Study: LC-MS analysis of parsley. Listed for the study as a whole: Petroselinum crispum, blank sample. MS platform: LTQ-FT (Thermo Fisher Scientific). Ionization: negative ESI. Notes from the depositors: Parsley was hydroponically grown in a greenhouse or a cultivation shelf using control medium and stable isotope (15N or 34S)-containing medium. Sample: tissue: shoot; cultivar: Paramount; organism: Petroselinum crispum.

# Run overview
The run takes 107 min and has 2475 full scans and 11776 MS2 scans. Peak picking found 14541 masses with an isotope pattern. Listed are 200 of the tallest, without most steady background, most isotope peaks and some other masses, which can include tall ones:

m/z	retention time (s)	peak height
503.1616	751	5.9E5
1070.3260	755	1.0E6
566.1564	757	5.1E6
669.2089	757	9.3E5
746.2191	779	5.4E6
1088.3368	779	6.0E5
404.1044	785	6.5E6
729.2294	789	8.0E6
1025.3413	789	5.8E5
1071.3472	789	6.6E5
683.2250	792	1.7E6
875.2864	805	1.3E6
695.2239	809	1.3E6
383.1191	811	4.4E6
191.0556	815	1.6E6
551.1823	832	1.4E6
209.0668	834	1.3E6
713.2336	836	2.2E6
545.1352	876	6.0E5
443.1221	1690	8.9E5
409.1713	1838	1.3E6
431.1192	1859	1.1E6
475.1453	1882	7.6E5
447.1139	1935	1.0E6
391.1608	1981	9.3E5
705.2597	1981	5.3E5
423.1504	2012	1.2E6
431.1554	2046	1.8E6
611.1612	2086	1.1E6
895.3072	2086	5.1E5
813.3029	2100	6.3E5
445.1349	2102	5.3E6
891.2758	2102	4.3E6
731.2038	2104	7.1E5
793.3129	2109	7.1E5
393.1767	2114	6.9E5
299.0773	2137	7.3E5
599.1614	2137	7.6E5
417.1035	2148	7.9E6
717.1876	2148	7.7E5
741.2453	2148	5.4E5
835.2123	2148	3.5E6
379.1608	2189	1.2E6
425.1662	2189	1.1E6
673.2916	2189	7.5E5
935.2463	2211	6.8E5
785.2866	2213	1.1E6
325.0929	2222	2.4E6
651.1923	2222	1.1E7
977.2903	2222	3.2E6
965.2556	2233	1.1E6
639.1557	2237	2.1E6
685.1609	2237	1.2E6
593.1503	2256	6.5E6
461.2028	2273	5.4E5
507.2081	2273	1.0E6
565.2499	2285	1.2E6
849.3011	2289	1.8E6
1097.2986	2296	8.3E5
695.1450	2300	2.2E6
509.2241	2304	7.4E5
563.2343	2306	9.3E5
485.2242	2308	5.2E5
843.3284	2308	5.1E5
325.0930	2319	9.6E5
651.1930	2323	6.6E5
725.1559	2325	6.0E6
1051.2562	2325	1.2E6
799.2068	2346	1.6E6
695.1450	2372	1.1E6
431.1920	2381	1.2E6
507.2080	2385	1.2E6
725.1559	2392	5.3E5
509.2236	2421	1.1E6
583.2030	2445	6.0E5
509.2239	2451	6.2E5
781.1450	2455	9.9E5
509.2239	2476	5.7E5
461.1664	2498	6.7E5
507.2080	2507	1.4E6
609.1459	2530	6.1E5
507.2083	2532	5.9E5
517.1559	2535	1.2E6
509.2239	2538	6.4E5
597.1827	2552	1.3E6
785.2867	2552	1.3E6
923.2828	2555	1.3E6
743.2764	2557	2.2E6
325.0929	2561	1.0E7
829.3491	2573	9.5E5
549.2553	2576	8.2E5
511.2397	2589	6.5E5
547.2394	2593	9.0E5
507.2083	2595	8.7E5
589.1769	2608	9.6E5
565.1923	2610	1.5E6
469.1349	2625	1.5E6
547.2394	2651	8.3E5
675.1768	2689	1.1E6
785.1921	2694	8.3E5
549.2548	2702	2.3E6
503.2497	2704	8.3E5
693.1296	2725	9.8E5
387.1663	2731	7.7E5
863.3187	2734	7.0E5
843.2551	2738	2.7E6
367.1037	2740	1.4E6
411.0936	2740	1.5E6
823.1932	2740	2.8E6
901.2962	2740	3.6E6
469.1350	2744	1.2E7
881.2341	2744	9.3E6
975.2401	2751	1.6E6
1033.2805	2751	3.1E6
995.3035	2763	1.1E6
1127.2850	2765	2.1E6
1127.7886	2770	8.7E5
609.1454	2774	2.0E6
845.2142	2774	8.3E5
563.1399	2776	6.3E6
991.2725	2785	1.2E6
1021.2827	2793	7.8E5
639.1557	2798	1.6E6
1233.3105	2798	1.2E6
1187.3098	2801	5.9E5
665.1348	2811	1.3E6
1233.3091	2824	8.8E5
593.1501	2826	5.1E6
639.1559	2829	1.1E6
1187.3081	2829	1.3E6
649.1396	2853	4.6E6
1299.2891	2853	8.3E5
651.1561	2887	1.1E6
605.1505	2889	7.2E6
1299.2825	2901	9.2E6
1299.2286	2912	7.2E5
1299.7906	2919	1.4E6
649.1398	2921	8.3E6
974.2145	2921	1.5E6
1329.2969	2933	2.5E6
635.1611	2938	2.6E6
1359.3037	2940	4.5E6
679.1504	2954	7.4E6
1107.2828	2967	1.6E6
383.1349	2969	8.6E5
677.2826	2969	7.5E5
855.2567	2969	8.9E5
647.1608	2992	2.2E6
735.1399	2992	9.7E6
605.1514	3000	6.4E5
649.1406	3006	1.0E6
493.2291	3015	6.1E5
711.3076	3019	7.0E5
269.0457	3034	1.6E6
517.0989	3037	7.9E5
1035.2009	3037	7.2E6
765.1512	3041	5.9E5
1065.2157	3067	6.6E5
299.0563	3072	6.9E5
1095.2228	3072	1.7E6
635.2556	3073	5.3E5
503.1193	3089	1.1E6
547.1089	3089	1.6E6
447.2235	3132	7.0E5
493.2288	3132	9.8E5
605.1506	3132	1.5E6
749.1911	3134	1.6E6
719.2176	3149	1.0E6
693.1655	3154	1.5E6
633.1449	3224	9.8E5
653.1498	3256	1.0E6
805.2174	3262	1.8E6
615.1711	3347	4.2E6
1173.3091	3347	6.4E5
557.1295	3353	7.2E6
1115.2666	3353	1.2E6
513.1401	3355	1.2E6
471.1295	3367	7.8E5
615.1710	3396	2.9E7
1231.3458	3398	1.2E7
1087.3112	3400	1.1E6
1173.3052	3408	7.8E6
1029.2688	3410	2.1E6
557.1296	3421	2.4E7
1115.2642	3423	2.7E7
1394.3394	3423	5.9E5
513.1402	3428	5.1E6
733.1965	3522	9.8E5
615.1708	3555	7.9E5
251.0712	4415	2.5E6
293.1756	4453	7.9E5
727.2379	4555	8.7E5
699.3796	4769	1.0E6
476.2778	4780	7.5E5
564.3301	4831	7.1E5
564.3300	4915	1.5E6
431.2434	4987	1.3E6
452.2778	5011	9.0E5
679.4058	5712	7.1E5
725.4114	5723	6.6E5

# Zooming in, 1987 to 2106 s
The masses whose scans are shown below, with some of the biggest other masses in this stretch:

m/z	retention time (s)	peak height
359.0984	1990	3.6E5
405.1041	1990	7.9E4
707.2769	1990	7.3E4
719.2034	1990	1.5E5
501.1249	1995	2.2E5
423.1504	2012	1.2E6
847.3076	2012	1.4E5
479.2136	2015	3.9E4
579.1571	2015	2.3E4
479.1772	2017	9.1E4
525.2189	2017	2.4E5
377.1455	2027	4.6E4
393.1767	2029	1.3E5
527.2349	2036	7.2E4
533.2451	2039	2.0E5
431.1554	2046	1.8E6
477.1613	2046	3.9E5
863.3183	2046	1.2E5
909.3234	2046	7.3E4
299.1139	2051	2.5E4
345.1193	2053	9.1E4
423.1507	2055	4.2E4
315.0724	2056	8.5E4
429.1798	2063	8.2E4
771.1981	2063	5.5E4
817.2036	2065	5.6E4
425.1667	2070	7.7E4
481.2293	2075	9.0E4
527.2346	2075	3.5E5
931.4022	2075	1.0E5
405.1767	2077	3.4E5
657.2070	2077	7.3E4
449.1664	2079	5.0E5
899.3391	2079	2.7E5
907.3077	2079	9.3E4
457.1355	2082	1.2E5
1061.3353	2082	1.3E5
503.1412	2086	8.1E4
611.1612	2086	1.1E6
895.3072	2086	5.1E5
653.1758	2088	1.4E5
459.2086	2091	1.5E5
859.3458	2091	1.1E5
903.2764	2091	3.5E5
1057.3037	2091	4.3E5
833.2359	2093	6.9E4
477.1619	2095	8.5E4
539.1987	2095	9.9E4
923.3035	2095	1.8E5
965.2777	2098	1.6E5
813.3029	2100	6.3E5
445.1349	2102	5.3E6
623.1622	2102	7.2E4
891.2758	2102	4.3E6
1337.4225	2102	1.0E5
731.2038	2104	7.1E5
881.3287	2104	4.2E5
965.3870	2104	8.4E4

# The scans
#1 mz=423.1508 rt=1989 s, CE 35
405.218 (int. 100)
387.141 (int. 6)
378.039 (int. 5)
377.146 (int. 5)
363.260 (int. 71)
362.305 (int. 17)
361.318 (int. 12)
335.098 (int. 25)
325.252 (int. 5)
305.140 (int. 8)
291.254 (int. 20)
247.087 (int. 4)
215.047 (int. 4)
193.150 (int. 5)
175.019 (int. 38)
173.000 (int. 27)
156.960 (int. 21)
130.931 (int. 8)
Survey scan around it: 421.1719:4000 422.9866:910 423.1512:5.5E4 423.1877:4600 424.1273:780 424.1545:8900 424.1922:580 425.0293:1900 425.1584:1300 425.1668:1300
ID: Best ion formula, uncertain: C17H27O12-. Much of the strong signal is not assigned to this ion.

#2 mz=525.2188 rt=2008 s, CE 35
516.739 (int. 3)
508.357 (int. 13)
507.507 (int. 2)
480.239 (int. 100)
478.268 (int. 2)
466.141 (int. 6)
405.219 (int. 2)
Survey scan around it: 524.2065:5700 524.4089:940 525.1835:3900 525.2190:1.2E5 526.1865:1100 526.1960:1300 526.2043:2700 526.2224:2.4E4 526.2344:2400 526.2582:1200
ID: Best ion formula, uncertain: C22H37O14-. A better scan would help confirm this. Much of the strong signal is not assigned to this ion.

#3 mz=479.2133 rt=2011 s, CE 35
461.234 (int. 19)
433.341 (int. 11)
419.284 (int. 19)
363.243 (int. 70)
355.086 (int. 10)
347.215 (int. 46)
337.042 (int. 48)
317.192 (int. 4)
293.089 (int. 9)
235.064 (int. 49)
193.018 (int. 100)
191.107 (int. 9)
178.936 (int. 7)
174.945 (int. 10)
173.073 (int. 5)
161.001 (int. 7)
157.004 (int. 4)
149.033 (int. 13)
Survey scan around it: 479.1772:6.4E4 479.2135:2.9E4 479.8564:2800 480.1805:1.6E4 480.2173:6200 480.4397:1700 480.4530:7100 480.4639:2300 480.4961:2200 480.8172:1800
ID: Best ion formula, uncertain: C21H35O12-. This ion alone may not settle the call. Much of the strong signal is not assigned to this ion. The spectrum may be mixed.

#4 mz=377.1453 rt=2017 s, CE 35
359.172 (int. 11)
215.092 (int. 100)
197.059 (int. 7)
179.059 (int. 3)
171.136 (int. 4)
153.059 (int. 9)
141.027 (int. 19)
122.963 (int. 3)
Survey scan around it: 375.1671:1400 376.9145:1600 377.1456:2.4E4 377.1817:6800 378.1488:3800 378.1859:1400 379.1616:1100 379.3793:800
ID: Best ion formula, uncertain: C16H25O10-.
Peak assignments:
- 215.092 C10H15O5- (C6H10O5 lost)

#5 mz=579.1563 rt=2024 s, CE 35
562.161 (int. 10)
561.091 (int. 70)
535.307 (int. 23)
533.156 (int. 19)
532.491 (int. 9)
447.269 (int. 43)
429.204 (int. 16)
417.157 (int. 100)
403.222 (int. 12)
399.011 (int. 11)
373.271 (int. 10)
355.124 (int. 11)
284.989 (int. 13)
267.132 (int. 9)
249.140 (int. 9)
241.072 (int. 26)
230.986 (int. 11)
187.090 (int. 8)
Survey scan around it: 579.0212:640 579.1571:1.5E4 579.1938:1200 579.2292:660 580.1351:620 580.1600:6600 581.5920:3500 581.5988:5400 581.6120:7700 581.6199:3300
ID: Best ion formula, uncertain: C23H31O17-. Much of the strong signal is not assigned to this ion.

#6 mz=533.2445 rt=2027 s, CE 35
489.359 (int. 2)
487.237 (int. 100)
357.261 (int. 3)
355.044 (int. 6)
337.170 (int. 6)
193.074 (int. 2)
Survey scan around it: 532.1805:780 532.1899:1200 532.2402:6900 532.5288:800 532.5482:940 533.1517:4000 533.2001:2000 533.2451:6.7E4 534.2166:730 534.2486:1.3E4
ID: Ranked ion formulas (unconfirmed): C34H33N2O4-, score 0.85; C26H37N4O6S-, score 0.09. Under C34H33N2O4-: fragment formulas: 487.237 C33H31N2O2-, 337.170 C24H21N2-.

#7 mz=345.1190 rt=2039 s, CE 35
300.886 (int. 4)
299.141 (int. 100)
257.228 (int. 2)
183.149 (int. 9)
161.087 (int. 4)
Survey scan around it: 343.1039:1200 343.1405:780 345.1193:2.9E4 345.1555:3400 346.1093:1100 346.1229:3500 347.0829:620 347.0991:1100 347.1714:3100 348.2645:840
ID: Best ion formula, uncertain: C15H21O9-. A better scan would help confirm this. Much of the strong signal is not assigned to this ion.

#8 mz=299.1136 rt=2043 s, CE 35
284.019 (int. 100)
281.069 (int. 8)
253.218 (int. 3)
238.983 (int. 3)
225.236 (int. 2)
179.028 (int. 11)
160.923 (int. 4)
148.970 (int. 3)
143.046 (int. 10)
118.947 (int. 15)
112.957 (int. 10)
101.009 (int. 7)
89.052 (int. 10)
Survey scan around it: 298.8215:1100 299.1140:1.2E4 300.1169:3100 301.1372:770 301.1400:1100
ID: Best ion formula, uncertain: C14H19O7-. This ion alone may not settle the call. Much of the strong signal is not assigned to this ion.

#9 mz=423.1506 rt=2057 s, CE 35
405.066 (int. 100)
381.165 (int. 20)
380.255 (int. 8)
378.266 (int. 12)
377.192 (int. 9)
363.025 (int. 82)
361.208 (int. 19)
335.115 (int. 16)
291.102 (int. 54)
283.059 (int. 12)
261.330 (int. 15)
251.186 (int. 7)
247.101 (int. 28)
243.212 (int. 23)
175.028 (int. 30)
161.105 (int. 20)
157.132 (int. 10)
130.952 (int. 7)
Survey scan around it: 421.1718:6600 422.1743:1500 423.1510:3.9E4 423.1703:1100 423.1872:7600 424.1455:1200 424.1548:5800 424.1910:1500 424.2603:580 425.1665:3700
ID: Best ion formula, uncertain: C17H27O12-. A better scan would help confirm this. Much of the strong signal is not assigned to this ion.

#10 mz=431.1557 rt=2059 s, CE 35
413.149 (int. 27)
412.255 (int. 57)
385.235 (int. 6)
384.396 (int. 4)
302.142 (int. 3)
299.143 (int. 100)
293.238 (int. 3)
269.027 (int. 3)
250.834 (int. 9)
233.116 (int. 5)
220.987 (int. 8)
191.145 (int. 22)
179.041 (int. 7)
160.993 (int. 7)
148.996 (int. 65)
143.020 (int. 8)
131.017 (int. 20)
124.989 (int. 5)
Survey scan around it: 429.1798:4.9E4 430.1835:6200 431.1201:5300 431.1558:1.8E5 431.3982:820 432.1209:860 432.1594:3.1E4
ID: Best ion formula, uncertain: C19H27O11-. This ion alone may not settle the call. Much of the strong signal is not assigned to this ion.

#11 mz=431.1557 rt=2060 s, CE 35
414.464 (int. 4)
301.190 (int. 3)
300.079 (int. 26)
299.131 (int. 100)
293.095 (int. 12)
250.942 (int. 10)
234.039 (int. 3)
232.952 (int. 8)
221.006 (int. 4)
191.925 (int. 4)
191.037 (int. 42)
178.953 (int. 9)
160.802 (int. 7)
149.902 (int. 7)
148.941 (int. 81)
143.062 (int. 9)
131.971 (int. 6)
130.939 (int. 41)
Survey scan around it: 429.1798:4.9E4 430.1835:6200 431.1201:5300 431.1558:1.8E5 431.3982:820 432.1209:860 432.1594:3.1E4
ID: Best ion formula, uncertain: C19H27O11-. This ion alone may not settle the call. Much of the strong signal is not assigned to this ion.

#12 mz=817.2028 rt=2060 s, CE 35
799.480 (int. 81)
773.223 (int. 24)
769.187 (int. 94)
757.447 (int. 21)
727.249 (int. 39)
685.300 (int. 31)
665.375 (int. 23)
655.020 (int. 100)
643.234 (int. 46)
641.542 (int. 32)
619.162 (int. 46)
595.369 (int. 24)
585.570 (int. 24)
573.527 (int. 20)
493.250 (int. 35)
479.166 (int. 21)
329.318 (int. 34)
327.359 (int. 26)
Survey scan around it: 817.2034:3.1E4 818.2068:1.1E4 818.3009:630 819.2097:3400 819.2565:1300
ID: Best ion formula, uncertain: C34H41O23-. A better scan would help confirm this. Much of the strong signal is not assigned to this ion.

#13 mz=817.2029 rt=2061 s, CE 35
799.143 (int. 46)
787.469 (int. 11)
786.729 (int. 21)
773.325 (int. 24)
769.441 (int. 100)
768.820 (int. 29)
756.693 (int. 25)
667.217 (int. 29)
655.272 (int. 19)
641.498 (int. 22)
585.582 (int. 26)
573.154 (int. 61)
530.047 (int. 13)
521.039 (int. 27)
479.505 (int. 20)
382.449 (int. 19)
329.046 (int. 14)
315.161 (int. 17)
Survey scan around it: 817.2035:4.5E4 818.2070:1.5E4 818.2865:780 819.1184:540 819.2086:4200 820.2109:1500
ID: Best ion formula, uncertain: C34H41O23-. A better scan would help confirm this. Much of the strong signal is not assigned to this ion.

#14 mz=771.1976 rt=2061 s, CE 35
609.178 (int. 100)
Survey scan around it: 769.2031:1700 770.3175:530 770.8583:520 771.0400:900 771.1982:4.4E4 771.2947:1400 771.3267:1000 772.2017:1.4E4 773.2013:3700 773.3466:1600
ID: Composition C33H39O21-; not identified further. A better scan would help confirm this.

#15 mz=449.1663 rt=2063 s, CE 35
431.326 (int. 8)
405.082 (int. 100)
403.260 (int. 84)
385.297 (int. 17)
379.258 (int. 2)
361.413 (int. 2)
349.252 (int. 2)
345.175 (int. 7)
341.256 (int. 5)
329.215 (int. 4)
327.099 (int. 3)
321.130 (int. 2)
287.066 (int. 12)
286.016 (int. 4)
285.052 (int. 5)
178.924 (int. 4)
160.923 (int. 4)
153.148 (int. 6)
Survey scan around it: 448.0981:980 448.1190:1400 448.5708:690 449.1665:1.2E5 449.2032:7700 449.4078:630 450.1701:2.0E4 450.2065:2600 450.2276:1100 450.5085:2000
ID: Best ion formula, uncertain: C19H29O12-. A better scan would help confirm this. Much of the strong signal is not assigned to this ion.

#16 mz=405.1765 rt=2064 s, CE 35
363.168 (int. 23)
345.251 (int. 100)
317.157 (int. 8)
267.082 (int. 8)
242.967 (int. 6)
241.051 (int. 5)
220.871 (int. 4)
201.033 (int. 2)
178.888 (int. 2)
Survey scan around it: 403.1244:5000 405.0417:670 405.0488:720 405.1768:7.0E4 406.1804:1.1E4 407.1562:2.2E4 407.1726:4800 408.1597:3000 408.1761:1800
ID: Best ion formula, uncertain: C18H29O10-. A better scan would help confirm this. Much of the strong signal is not assigned to this ion.

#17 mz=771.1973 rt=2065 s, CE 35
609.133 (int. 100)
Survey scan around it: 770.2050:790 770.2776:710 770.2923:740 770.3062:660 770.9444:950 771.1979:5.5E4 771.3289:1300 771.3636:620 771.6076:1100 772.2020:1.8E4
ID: Composition C33H39O21-; not identified further. A better scan would help confirm this.
Peak assignments:
- 609.133 C23H29O19- (C10H10O2 lost)

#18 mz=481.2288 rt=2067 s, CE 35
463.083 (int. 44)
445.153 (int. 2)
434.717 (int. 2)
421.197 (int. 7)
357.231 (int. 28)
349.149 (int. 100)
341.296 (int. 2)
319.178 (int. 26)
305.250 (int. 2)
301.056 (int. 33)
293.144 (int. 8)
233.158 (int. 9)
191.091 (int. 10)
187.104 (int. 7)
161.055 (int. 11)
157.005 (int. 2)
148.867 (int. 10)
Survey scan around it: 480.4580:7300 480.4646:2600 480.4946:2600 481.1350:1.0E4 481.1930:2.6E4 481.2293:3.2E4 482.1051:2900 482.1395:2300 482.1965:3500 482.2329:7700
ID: Best ion formula, uncertain: C21H37O12-. This ion alone may not settle the call. The spectrum may be mixed.

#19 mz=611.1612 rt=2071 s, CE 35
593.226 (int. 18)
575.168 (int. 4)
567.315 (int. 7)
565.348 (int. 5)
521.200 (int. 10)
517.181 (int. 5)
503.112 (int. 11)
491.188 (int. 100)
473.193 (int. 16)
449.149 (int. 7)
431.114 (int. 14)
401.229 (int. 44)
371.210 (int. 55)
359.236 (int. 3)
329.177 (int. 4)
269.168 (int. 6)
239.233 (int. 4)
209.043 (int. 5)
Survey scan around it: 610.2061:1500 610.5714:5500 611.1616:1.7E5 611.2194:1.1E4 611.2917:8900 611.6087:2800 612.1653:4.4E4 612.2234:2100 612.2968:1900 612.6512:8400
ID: Best ion formula, uncertain: C27H31O16-. A better scan would help confirm this. Much of the strong signal is not assigned to this ion.

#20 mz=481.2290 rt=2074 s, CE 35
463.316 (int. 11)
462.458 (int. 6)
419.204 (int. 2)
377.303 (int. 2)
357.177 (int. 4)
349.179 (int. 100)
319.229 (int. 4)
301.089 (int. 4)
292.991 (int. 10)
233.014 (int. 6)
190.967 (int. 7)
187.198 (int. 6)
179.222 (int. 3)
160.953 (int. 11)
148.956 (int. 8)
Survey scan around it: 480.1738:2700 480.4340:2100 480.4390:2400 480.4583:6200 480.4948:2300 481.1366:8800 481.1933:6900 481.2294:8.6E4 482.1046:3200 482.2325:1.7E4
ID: Best ion formula, uncertain: C21H37O12-. A better scan would help confirm this. Much of the strong signal is not assigned to this ion.

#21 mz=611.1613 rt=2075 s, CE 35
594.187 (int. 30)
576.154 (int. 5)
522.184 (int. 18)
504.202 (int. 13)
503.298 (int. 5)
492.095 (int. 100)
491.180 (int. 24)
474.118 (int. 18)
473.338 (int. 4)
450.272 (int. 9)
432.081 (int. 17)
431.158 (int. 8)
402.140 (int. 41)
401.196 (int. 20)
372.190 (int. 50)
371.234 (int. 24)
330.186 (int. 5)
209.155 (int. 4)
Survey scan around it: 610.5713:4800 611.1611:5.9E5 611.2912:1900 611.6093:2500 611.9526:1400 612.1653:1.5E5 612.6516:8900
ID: Best ion formula, uncertain: C27H31O16-. A better scan would help confirm this.

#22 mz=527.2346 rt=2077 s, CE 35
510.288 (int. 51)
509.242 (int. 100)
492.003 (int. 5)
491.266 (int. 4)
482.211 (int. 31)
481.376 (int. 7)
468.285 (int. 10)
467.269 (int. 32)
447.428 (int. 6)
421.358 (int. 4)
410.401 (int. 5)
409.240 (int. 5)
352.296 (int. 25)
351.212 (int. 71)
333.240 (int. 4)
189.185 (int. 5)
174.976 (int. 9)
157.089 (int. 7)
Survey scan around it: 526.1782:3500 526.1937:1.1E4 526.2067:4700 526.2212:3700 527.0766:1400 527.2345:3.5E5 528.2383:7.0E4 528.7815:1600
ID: Best ion formula, uncertain: C22H39O14-. A better scan would help confirm this. Much of the strong signal is not assigned to this ion.

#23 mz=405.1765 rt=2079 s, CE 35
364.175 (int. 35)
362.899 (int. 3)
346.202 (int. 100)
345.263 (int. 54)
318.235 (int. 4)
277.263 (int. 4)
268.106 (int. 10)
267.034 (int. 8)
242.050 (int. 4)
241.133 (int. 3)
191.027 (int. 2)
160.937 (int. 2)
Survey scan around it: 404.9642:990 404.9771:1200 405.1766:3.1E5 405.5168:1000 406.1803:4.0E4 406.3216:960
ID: Best ion formula, uncertain: C18H29O10-. A better scan would help confirm this. Much of the strong signal is not assigned to this ion.

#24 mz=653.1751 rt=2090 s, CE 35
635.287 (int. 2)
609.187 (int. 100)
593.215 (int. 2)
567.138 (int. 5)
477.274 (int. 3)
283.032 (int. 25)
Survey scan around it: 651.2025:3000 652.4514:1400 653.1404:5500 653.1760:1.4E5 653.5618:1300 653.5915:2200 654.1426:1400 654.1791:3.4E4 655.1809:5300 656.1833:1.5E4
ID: Neutral losses: CO2 to 609.187. Ranked ion formulas (unconfirmed): C39H29N2O6S-, score 0.18.

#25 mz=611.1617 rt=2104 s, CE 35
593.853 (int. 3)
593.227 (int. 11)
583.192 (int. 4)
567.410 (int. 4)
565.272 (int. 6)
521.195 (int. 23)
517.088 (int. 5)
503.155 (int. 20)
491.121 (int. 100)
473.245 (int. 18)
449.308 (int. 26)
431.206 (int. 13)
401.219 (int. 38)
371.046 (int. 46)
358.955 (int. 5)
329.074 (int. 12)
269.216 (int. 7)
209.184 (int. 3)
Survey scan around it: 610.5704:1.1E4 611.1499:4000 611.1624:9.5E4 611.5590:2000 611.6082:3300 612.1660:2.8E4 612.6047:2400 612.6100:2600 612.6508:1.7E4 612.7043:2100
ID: Likely formula C27H32O16 ([M-H]-, ion C27H31O16-).
Peak assignments:
- 503.155 C25H27O11- (C2H4O5 lost)
- 491.121 C23H23O12- (C4H8O4 lost)
- 371.046 C11H15O14-
- 329.074 C10H17O12-
Possible structures for C27H32O16 [M-H]- (probability):
- Hydroxysafflor Yellow A, O=C1C(=C(O)C=Cc2ccc(O)cc2)C(O)=C(C2OC(CO)C(O)C(O)C2O)C(=O)C1(O)C1OC(CO)C(O)C(O)C1O, p=31%
- other, p=69%

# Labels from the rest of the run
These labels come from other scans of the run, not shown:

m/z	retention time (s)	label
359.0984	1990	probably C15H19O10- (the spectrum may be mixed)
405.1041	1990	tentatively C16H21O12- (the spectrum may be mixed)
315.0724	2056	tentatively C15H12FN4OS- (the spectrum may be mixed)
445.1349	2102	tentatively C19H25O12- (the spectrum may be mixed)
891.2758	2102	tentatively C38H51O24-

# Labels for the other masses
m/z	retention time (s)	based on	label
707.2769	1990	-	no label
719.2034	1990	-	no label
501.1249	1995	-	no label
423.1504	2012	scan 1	tentatively C17H27O12- (the spectrum may be mixed)
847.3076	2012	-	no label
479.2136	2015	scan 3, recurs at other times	tentatively C21H35O12- (the spectrum may be mixed) (perhaps background, or a peak's tail)
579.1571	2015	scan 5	tentatively C23H31O17- (the spectrum may be mixed)
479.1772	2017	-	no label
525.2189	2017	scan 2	tentatively C22H37O14- (the spectrum may be mixed)
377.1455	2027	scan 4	tentatively C16H25O10-
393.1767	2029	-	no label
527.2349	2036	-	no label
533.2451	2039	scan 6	no label
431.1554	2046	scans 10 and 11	tentatively C19H27O11- (the spectrum may be mixed), which with 477.1613 and 863.3183 fits [M-H]- of C19H28O11
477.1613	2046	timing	probably [M+HCOO]- of the molecule that gives 431.1554 (tentatively C19H28O11)
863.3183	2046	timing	probably [2M-H]- of the molecule that gives 431.1554 (tentatively C19H28O11)
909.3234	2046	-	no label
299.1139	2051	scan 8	tentatively C14H19O7- (the spectrum may be mixed)
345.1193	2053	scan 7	tentatively C15H21O9- (the spectrum may be mixed)
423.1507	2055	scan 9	tentatively C17H27O12- (the spectrum may be mixed)
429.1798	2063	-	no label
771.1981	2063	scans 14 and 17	probably C33H39O21-
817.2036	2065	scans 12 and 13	tentatively C34H41O23- (the spectrum may be mixed)
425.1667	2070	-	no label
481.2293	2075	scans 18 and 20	tentatively C21H37O12- (the spectrum may be mixed)
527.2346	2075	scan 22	tentatively C22H39O14- (the spectrum may be mixed)
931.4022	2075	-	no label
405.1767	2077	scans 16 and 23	tentatively C18H29O10- (the spectrum may be mixed)
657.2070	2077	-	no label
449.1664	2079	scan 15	tentatively C19H29O12- (the spectrum may be mixed)
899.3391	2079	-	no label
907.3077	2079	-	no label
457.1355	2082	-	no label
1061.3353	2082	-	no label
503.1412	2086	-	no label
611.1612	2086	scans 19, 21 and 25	probably C27H32O16 [M-H]-
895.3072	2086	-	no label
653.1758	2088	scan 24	no label
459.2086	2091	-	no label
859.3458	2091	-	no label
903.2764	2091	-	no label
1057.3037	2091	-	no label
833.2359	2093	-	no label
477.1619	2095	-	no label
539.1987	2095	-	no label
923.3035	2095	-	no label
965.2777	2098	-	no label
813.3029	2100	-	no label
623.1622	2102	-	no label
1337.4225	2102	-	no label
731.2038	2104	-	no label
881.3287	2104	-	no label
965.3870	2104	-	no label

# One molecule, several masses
- At 2046 s, 3 masses probably come from one molecule, C19H28O11: 431.1554 [M-H]-, 477.1613 [M+HCOO]- and 863.3183 [2M-H]-.